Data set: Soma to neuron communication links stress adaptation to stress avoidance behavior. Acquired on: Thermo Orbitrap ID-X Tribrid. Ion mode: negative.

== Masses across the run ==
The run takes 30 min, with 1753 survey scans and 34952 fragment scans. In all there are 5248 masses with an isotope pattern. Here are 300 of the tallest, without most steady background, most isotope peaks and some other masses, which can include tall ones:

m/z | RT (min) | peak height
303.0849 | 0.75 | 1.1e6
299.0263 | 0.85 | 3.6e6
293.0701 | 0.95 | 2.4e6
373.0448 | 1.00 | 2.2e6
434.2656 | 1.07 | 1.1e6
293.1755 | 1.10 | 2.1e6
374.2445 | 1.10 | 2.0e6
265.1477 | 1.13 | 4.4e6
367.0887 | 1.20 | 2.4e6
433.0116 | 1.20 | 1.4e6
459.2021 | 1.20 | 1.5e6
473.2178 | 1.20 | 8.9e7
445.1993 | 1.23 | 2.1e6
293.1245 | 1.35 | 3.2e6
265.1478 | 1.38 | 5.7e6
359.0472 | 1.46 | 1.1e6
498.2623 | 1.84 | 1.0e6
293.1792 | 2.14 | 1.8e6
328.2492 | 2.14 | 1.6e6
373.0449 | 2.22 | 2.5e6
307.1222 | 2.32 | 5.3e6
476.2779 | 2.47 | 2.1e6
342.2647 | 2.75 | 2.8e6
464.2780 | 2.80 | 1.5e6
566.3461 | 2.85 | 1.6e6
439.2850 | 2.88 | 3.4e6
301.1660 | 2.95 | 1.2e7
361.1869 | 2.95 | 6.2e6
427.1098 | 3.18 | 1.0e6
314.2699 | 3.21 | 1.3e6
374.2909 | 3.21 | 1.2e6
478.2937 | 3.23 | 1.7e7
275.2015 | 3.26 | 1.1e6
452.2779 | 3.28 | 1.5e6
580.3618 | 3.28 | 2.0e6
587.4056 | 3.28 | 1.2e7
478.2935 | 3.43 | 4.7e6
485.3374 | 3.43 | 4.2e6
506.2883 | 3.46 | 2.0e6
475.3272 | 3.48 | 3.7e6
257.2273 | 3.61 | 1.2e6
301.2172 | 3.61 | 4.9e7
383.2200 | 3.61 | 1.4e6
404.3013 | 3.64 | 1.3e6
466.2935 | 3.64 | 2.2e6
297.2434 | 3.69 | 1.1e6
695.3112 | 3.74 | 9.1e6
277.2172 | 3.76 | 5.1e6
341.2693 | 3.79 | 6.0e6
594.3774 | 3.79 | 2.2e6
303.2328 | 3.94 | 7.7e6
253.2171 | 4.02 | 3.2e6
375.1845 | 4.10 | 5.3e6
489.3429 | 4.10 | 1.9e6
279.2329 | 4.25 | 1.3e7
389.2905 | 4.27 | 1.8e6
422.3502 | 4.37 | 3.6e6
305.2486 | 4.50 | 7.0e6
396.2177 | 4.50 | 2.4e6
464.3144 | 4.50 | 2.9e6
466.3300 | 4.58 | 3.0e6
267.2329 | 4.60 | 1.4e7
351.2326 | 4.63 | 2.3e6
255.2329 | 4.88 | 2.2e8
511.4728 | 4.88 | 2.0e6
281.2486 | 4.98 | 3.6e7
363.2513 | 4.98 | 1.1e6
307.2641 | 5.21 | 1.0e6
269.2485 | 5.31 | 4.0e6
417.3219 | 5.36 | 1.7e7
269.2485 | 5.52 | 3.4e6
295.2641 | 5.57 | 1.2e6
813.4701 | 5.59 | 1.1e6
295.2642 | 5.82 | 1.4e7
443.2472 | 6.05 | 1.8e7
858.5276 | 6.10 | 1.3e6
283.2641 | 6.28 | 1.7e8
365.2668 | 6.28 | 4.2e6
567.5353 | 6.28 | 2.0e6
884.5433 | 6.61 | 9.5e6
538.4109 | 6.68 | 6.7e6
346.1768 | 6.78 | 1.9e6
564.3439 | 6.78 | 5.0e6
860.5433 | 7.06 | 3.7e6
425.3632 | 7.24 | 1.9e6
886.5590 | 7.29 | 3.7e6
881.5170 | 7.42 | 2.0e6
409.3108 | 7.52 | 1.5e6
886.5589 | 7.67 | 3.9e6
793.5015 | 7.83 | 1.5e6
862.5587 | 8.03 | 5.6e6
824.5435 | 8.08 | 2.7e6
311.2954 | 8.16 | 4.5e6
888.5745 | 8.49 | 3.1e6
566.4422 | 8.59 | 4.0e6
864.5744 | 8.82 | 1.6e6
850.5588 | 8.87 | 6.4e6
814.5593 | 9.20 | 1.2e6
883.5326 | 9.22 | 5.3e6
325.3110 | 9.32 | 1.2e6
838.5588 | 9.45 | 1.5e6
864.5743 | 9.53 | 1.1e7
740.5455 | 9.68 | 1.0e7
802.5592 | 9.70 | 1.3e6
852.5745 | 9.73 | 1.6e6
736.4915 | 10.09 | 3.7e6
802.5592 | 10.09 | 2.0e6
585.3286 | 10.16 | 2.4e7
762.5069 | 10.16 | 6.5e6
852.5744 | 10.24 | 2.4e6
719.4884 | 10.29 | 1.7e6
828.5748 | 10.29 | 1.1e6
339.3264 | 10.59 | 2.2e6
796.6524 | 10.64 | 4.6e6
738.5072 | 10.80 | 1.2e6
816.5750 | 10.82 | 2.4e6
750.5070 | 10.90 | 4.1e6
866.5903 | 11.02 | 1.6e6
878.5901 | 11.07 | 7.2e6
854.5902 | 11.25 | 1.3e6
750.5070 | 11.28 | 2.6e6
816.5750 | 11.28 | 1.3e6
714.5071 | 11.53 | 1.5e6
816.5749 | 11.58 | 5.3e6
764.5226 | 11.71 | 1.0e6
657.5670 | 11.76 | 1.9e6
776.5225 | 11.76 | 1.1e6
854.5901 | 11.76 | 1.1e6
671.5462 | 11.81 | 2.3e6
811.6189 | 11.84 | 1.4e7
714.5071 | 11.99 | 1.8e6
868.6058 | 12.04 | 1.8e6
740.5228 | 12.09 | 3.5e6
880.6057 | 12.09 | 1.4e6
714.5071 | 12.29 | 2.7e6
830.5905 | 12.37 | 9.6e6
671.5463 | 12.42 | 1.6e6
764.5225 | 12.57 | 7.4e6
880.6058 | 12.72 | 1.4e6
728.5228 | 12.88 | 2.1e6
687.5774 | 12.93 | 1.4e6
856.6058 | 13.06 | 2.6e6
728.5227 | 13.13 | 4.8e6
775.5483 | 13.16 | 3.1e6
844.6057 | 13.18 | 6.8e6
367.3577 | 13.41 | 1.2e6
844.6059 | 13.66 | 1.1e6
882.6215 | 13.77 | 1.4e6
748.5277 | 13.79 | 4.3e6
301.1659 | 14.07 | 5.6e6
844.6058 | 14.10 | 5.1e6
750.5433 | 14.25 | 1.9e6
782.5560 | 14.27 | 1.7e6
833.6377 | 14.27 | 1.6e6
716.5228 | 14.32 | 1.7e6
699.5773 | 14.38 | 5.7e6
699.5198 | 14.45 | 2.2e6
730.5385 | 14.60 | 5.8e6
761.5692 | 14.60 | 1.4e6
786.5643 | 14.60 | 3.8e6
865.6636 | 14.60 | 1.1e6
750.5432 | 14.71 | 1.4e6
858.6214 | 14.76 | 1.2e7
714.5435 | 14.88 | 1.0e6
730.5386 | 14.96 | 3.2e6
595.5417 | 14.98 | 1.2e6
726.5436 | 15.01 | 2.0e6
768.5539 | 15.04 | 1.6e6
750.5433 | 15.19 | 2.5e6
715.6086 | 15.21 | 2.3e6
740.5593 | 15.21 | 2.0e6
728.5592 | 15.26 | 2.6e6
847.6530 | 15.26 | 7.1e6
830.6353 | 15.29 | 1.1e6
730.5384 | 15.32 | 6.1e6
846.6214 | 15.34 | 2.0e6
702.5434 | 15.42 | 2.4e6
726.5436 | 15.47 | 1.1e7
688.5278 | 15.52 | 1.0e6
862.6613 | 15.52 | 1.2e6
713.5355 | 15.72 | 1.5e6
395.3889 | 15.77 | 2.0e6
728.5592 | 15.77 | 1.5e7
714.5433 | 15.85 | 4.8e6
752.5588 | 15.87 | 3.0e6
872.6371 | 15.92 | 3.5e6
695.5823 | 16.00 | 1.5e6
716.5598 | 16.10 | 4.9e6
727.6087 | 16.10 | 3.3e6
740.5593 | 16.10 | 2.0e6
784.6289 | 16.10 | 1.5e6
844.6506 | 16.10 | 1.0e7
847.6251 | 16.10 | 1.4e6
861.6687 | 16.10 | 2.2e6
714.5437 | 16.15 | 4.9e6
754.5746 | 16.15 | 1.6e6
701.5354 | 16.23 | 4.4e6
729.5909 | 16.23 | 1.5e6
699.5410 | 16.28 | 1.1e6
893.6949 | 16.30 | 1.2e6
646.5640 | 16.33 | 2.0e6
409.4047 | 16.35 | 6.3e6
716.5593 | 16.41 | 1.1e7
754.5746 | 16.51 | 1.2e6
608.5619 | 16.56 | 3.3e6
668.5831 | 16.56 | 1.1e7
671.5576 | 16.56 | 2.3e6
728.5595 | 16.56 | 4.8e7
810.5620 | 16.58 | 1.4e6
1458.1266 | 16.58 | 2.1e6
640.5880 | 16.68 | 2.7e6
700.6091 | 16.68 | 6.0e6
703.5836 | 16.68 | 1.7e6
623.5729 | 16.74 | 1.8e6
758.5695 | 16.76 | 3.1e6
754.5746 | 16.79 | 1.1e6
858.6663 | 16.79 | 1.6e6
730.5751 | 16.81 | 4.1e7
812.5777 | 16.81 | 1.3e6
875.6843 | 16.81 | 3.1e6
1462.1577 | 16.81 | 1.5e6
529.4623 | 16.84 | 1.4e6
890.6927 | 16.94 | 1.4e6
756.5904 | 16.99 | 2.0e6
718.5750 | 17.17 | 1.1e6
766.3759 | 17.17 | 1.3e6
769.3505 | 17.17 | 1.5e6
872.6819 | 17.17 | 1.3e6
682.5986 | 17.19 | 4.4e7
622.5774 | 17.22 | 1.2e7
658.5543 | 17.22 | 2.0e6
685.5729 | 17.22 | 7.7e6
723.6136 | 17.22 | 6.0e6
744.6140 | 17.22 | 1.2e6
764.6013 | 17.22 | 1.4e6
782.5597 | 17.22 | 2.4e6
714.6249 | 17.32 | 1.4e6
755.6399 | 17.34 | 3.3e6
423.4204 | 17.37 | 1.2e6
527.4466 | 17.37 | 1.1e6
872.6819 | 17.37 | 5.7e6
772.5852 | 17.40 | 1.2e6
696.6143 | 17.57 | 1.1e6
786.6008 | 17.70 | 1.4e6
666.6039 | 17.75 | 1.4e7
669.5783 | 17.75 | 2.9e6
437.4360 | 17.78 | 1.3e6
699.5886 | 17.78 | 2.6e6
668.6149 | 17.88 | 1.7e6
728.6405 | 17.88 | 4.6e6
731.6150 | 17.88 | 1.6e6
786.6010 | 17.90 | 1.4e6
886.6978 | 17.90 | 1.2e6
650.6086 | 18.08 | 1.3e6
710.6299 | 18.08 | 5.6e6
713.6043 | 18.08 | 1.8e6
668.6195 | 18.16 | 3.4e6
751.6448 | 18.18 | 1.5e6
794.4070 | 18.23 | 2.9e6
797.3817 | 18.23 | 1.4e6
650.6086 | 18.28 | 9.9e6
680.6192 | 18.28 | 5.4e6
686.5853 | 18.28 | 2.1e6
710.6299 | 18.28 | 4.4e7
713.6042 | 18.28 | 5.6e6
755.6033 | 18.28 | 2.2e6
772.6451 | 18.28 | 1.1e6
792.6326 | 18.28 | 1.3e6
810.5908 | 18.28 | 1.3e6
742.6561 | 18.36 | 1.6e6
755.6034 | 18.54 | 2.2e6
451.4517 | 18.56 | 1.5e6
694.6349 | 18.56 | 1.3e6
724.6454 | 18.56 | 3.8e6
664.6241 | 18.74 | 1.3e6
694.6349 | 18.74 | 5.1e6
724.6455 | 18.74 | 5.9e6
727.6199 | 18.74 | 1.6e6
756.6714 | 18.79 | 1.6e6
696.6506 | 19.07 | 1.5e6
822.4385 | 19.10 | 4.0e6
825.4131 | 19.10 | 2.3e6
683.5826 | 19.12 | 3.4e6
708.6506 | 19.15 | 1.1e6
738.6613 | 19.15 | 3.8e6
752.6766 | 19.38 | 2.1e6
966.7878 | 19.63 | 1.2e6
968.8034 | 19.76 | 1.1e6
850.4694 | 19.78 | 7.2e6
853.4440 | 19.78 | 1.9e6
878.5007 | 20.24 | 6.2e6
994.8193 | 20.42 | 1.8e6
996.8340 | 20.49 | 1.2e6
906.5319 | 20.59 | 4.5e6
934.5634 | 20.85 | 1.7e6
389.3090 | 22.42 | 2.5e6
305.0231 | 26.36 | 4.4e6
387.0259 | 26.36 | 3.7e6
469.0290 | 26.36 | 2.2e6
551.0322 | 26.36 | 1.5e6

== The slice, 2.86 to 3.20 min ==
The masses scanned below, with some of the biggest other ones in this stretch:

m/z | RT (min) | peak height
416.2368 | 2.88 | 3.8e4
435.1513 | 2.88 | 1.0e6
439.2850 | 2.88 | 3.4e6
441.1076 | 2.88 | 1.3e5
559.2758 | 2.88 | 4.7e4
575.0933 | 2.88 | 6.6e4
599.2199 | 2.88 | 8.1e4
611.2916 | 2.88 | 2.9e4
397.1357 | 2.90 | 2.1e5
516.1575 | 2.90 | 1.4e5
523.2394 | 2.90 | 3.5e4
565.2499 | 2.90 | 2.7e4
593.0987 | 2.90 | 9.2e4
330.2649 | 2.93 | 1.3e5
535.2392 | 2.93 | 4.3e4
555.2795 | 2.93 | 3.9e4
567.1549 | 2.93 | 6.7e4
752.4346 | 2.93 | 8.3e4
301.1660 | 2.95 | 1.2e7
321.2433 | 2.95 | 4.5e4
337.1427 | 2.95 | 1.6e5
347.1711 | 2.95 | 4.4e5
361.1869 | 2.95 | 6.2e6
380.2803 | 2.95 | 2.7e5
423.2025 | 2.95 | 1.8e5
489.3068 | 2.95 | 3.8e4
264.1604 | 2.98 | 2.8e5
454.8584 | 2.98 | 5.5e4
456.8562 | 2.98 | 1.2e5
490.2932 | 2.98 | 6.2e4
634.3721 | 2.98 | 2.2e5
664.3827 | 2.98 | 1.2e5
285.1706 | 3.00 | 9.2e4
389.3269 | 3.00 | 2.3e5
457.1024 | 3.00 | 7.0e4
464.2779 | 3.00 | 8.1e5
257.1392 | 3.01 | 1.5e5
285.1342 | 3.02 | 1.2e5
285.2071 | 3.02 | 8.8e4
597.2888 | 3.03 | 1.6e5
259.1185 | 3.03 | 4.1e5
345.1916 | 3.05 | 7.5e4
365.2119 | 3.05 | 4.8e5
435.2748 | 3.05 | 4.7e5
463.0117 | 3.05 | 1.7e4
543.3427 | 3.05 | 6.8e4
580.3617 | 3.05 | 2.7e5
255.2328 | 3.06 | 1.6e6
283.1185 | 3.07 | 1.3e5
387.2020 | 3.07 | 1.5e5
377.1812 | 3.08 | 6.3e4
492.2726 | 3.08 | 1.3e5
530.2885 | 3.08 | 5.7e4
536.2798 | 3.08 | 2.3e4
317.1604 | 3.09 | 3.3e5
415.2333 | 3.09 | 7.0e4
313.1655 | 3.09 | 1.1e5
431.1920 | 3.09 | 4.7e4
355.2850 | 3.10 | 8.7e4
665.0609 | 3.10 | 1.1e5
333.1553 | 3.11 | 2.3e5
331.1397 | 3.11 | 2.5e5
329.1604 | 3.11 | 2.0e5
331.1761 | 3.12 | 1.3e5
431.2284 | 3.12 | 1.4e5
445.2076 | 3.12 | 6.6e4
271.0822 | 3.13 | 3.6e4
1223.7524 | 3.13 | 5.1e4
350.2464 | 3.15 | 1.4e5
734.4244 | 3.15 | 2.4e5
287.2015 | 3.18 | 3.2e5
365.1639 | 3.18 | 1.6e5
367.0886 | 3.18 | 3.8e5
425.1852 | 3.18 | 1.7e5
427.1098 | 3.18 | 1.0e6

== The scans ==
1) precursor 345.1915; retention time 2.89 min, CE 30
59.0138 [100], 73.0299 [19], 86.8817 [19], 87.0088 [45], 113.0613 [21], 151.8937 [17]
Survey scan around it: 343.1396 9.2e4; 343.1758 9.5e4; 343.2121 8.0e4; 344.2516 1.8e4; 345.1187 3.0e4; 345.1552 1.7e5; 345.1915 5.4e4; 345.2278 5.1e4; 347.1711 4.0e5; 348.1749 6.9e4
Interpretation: Peaks explained: 87.0088 C3H3O3-, 59.0138 C2H3O2-. Ion formula C17H29O7-; adduct and structure open.

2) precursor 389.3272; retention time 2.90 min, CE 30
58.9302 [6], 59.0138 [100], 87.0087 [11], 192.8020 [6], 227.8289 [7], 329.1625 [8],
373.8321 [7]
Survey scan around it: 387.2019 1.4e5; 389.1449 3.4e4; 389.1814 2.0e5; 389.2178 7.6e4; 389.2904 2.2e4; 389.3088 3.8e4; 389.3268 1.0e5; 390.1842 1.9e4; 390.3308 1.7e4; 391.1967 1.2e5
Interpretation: Ion formula C22H45O5-; adduct and structure open. A better scan would help confirm this. The spectrum may be mixed.

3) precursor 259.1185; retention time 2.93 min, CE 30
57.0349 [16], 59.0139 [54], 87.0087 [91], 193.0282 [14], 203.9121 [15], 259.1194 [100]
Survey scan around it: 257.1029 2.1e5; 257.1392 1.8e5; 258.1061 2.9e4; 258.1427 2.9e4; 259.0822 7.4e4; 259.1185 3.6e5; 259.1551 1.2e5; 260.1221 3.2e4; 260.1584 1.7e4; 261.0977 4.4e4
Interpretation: Fragment formulas: 87.0087 C3H3O3-, 59.0139 C2H3O2-, 57.0349 C3H5O-. Ion formula C12H19O6-; adduct and structure open.

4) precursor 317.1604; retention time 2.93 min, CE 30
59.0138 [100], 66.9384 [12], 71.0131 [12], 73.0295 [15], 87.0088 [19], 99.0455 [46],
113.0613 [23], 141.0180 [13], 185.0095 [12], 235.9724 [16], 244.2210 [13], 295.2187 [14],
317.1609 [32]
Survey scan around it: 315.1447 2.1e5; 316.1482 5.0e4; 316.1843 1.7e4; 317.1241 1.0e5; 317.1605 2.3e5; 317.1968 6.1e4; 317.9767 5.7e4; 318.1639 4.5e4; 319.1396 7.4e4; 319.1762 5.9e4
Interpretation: Ion formula C15H25O7-; adduct and structure open.

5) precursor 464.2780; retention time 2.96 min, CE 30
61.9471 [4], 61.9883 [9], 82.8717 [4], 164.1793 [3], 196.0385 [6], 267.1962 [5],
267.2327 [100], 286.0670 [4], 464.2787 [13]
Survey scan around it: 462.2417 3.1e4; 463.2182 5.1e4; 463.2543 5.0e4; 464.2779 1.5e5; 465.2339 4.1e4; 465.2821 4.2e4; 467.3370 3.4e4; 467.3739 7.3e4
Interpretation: [M-H]- of LPE 17:1, C22H44NO7P (rule-based lipid annotation).

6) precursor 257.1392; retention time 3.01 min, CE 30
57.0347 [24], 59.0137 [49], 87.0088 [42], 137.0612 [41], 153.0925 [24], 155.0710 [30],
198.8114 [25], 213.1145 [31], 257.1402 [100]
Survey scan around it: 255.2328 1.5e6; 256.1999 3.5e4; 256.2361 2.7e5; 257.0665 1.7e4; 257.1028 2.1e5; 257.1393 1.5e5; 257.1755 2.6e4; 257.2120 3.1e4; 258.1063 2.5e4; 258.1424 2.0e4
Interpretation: Ion formula C13H21O5-; adduct and structure open.

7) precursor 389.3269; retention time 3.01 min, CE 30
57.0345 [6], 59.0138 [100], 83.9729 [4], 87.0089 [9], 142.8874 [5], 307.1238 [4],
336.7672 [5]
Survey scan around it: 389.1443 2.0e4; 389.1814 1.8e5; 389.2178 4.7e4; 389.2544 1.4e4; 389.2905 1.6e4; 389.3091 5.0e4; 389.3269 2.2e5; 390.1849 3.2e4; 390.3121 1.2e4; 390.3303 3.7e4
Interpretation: Ion formula C22H45O5-; adduct and structure open.

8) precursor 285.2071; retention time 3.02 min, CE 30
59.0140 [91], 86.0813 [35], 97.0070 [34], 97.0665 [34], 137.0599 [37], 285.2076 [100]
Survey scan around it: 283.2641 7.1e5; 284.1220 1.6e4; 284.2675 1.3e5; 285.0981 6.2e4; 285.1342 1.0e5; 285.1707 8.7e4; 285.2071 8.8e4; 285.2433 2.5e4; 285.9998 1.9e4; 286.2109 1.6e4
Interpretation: Ion formula C16H29O4-; adduct and structure open.

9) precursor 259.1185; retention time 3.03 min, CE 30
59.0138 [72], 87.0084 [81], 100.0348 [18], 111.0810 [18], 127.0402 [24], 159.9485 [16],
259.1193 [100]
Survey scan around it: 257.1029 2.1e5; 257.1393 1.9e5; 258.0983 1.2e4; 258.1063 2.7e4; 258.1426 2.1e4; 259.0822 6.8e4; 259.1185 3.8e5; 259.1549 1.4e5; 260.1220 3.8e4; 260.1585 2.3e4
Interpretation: Ion formula C12H19O6-; adduct and structure open.

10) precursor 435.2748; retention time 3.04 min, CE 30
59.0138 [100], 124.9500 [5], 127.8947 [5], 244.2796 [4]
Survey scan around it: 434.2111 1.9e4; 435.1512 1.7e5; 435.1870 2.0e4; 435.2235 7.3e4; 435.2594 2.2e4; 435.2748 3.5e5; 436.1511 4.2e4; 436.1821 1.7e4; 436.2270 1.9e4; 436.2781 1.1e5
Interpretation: Ion formula C25H39O6-; adduct and structure open.

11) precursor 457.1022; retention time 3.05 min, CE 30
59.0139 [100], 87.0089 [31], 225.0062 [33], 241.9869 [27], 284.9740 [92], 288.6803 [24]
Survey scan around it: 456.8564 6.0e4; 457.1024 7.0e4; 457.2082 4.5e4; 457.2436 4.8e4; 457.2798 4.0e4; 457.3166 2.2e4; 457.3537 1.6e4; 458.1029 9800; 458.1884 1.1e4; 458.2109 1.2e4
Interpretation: Formula candidates: C20H26ClN2O4S2- 0.11. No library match. The spectrum may be mixed.

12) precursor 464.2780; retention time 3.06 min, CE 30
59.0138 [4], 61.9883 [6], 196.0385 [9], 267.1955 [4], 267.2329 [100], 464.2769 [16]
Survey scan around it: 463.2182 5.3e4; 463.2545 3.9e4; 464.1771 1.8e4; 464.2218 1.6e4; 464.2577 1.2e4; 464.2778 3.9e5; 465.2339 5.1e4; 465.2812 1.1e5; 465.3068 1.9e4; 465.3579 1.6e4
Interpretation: Assigned ions: 267.2329 C17H31O2-, 196.0385 C5H11NO5P-. LPE 17:1, C22H44NO7P, [M-H]-; lysophosphatidylethanolamine by its class-specific fragments.

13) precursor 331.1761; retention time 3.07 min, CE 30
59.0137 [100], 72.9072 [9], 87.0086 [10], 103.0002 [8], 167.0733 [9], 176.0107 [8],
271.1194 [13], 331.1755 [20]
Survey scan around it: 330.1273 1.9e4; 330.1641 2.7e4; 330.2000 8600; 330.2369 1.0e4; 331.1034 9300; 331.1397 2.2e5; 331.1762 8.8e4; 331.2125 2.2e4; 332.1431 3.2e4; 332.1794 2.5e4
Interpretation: Ion formula C16H27O7-; adduct and structure open.

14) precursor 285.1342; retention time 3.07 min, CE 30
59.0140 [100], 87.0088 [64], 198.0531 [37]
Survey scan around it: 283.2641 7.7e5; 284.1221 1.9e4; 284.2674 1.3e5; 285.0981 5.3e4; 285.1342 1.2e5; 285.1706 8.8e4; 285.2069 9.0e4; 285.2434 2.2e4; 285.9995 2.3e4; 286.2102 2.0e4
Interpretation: Fragments: 87.0088 C3H3O3-, 59.0140 C2H3O2-. Ion formula C14H21O6-; adduct and structure open.

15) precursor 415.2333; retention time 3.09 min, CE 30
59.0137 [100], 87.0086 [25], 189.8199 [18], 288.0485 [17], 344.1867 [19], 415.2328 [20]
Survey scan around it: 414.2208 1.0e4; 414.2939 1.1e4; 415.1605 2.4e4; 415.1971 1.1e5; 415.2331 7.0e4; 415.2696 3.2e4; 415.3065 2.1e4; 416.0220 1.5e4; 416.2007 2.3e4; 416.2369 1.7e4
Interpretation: Tentative composition C21H35O8-. The spectrum may be mixed.

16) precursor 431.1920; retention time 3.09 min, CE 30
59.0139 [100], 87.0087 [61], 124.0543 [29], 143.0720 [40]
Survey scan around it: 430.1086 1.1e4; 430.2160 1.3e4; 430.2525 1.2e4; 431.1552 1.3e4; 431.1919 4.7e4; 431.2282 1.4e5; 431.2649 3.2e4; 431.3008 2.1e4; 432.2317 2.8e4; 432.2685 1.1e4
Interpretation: Tentative composition C20H31O10-. The spectrum may be mixed.

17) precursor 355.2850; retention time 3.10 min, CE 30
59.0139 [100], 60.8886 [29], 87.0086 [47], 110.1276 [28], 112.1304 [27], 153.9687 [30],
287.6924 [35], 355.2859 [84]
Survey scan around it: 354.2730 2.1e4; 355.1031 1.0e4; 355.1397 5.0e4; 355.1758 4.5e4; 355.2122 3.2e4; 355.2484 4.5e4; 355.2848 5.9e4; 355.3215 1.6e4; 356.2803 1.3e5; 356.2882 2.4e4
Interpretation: Tentative composition C21H39O4-. The spectrum may be mixed.

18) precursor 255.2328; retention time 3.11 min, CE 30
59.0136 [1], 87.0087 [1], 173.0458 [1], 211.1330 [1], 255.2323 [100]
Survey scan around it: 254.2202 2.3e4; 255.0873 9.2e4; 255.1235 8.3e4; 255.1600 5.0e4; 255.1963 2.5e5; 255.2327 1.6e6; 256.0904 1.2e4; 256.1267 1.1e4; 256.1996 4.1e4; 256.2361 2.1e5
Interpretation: Tentative composition C16H31O2-.

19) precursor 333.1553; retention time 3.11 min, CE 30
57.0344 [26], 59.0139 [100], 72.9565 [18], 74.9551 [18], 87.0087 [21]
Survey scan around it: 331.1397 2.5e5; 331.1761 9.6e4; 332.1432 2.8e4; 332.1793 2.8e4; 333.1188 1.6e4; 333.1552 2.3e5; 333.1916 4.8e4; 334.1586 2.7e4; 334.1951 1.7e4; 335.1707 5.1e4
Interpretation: Ion formula C15H25O8-; adduct and structure open.

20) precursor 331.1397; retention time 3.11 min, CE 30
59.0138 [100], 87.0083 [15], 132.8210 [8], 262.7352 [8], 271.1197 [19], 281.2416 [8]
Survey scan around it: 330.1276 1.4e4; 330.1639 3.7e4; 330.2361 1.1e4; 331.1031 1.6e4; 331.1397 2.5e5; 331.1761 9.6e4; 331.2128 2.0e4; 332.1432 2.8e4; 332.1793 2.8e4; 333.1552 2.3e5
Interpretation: Ion formula C15H23O8-; adduct and structure open.

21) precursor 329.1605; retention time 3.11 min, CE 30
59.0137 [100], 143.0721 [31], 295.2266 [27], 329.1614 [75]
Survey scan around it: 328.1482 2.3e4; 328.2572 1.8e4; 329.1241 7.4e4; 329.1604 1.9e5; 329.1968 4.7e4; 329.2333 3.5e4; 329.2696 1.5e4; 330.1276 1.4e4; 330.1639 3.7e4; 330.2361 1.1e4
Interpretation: Tentative composition C16H25O7-. A better scan would help confirm this.

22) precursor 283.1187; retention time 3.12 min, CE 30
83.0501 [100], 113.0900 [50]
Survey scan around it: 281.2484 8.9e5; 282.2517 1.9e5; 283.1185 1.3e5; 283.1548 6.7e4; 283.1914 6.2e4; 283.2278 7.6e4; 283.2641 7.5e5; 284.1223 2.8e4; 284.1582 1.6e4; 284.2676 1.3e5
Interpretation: Tentative composition C14H19O6-. A better scan would help confirm this. The spectrum may be mixed.

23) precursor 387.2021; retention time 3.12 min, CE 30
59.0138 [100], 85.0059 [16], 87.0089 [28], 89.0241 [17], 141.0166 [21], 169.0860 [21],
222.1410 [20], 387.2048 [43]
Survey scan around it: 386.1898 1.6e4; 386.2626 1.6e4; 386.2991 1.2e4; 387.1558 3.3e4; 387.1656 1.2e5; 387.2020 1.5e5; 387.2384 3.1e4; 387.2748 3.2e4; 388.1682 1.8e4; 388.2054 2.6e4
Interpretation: Ion formula C19H31O8-; adduct and structure open. A better scan would help confirm this. The spectrum may be mixed.

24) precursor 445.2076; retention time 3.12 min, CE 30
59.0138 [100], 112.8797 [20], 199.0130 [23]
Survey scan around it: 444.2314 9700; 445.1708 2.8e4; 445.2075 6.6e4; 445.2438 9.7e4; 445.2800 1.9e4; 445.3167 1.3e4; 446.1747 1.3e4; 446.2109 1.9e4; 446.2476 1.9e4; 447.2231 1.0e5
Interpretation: Tentative composition C21H33O10-. Another ion of the same compound would help confirm this. The spectrum may be mixed.

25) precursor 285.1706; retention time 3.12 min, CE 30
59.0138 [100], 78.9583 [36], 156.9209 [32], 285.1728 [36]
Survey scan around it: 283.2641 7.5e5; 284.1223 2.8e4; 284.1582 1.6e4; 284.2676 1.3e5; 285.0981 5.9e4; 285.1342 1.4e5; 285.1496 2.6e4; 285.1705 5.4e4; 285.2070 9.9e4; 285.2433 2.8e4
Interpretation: Tentative composition C15H25O5-. The spectrum may be mixed.

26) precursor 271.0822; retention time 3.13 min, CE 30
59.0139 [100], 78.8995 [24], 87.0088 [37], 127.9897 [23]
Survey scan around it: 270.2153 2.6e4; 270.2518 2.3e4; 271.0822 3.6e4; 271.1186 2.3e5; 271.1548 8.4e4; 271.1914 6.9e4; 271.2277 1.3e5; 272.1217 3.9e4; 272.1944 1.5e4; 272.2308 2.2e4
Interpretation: Assigned product ions: 87.0088 C3H3O3-, 59.0139 C2H3O2-. Ion formula C12H15O7-; adduct and structure open.

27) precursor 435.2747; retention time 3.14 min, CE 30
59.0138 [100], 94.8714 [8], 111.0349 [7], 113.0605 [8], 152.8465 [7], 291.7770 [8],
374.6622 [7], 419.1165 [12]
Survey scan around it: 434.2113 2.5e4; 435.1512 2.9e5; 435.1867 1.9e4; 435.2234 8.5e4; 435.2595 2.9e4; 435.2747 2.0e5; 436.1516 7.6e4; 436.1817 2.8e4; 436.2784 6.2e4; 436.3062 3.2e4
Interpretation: Ion formula C25H39O6-; adduct and structure open. A better scan would help confirm this. The spectrum may be mixed.

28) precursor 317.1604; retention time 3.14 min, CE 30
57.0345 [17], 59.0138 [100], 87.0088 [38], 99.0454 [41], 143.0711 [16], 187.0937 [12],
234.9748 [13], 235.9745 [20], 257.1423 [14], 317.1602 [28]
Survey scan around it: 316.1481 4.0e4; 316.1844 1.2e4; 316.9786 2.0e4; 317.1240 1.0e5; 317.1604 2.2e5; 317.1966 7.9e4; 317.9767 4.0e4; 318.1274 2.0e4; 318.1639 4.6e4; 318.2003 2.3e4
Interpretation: Tentative composition C15H25O7-.

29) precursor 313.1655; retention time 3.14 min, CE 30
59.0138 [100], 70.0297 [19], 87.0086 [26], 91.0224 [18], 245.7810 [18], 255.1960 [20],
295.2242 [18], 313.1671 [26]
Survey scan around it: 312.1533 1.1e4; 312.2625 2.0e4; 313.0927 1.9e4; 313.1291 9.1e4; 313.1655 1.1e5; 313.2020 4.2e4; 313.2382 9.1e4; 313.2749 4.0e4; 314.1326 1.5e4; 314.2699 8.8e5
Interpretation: Tentative composition C16H25O6-. A better scan would help confirm this. The spectrum may be mixed.

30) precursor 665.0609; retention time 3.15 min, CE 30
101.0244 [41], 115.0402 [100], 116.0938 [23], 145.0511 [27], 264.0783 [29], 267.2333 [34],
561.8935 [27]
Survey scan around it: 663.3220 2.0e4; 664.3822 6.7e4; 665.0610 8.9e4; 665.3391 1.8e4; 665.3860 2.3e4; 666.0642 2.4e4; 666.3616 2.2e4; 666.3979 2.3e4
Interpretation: Formula: undetermined. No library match. The spectrum may be mixed.

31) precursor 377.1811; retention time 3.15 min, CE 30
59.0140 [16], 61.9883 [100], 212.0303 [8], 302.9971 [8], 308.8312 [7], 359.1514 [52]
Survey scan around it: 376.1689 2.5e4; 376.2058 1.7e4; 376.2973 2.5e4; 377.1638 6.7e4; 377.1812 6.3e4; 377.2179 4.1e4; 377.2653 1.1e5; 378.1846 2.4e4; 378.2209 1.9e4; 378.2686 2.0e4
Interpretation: Tentative composition C17H29O9-. Another ion of the same compound would help confirm this. Some main peaks are unassigned, so the spectrum may be mixed. The spectrum may be mixed.

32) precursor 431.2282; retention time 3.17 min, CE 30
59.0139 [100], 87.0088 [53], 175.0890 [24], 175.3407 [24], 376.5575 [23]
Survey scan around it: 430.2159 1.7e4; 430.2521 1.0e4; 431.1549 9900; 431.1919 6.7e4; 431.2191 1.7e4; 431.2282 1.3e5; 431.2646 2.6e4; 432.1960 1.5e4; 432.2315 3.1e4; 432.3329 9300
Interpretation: Ion formula C21H35O9-; adduct and structure open. A better scan would help confirm this.

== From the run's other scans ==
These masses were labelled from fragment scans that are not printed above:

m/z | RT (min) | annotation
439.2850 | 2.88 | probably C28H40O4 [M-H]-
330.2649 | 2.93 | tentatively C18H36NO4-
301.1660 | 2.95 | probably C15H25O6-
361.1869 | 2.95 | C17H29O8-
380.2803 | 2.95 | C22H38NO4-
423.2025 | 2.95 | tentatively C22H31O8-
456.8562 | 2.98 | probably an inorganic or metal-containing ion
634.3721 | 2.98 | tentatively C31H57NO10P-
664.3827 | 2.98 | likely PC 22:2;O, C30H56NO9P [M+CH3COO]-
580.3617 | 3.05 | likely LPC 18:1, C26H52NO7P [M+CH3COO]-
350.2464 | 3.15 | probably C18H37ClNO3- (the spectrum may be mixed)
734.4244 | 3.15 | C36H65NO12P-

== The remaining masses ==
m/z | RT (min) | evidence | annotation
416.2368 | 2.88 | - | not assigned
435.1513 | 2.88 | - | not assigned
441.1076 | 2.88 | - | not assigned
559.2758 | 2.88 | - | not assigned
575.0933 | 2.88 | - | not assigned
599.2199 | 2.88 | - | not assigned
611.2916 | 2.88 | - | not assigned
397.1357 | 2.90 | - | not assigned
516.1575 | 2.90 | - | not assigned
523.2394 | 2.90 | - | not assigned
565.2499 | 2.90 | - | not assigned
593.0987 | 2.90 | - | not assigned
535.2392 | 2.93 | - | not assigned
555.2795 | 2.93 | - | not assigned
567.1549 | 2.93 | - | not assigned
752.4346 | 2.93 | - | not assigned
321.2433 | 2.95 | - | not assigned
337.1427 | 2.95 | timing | probably [M+Cl]- of the molecule that gives 301.1660 (C15H26O6)
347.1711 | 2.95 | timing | probably [M+HCOO]- of the molecule that gives 301.1660 (C15H26O6)
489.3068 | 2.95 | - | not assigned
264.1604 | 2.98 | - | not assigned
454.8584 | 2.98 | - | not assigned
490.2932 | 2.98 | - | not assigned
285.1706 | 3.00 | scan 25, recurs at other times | tentatively C15H25O5- (the spectrum may be mixed) (perhaps background, or a peak's tail)
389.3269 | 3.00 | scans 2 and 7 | probably C22H45O5- (the spectrum may be mixed)
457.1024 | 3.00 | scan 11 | not assigned
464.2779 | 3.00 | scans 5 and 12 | LPE 17:1, C22H44NO7P [M-H]-
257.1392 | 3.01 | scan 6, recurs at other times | C13H21O5- (perhaps background, or a peak's tail)
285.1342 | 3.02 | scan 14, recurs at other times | C14H21O6- (perhaps background, or a peak's tail)
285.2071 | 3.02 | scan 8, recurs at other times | C16H29O4- (perhaps background, or a peak's tail)
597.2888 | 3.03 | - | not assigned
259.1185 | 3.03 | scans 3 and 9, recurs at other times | C12H19O6- (perhaps background, or a peak's tail)
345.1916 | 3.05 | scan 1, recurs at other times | C17H29O7- (perhaps background, or a peak's tail)
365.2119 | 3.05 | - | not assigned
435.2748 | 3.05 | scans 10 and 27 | C25H39O6-
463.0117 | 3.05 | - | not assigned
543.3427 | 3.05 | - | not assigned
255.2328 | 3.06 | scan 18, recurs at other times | tentatively C16H31O2- (perhaps background, or a peak's tail)
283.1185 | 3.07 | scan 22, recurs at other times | tentatively C14H19O6- (the spectrum may be mixed) (perhaps background, or a peak's tail)
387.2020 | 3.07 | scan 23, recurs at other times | probably C19H31O8- (the spectrum may be mixed) (perhaps background, or a peak's tail)
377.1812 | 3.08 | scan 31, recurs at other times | tentatively C17H29O9- (the spectrum may be mixed) (perhaps background, or a peak's tail)
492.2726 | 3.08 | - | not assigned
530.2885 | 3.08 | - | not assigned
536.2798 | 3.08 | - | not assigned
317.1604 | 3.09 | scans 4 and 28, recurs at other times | C15H25O7- (perhaps background, or a peak's tail)
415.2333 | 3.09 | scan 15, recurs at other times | tentatively C21H35O8- (the spectrum may be mixed) (perhaps background, or a peak's tail)
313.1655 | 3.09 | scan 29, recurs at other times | tentatively C16H25O6- (the spectrum may be mixed) (perhaps background, or a peak's tail)
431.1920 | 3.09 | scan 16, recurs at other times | tentatively C20H31O10- (the spectrum may be mixed) (perhaps background, or a peak's tail)
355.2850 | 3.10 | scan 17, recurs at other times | tentatively C21H39O4- (the spectrum may be mixed) (perhaps background, or a peak's tail)
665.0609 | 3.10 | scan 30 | not assigned
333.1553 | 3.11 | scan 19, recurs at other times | C15H25O8- (perhaps background, or a peak's tail)
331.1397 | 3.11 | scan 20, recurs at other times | C15H23O8- (perhaps background, or a peak's tail)
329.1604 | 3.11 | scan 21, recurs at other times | tentatively C16H25O7- (perhaps background, or a peak's tail)
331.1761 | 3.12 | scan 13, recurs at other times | C16H27O7- (perhaps background, or a peak's tail)
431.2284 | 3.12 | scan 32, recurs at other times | probably C21H35O9- (perhaps background, or a peak's tail)
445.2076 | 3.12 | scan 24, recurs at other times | tentatively C21H33O10- (the spectrum may be mixed) (perhaps background, or a peak's tail)
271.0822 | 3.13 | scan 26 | C12H15O7-
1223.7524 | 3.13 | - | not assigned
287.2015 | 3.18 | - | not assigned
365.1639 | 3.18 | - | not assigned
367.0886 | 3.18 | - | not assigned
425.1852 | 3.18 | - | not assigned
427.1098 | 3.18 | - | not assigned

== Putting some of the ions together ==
- At 2.95 min, 3 masses probably come from one molecule, C15H26O6: 301.1660 [M-H]-, 347.1711 [M+HCOO]- and 337.1427 [M+Cl]-.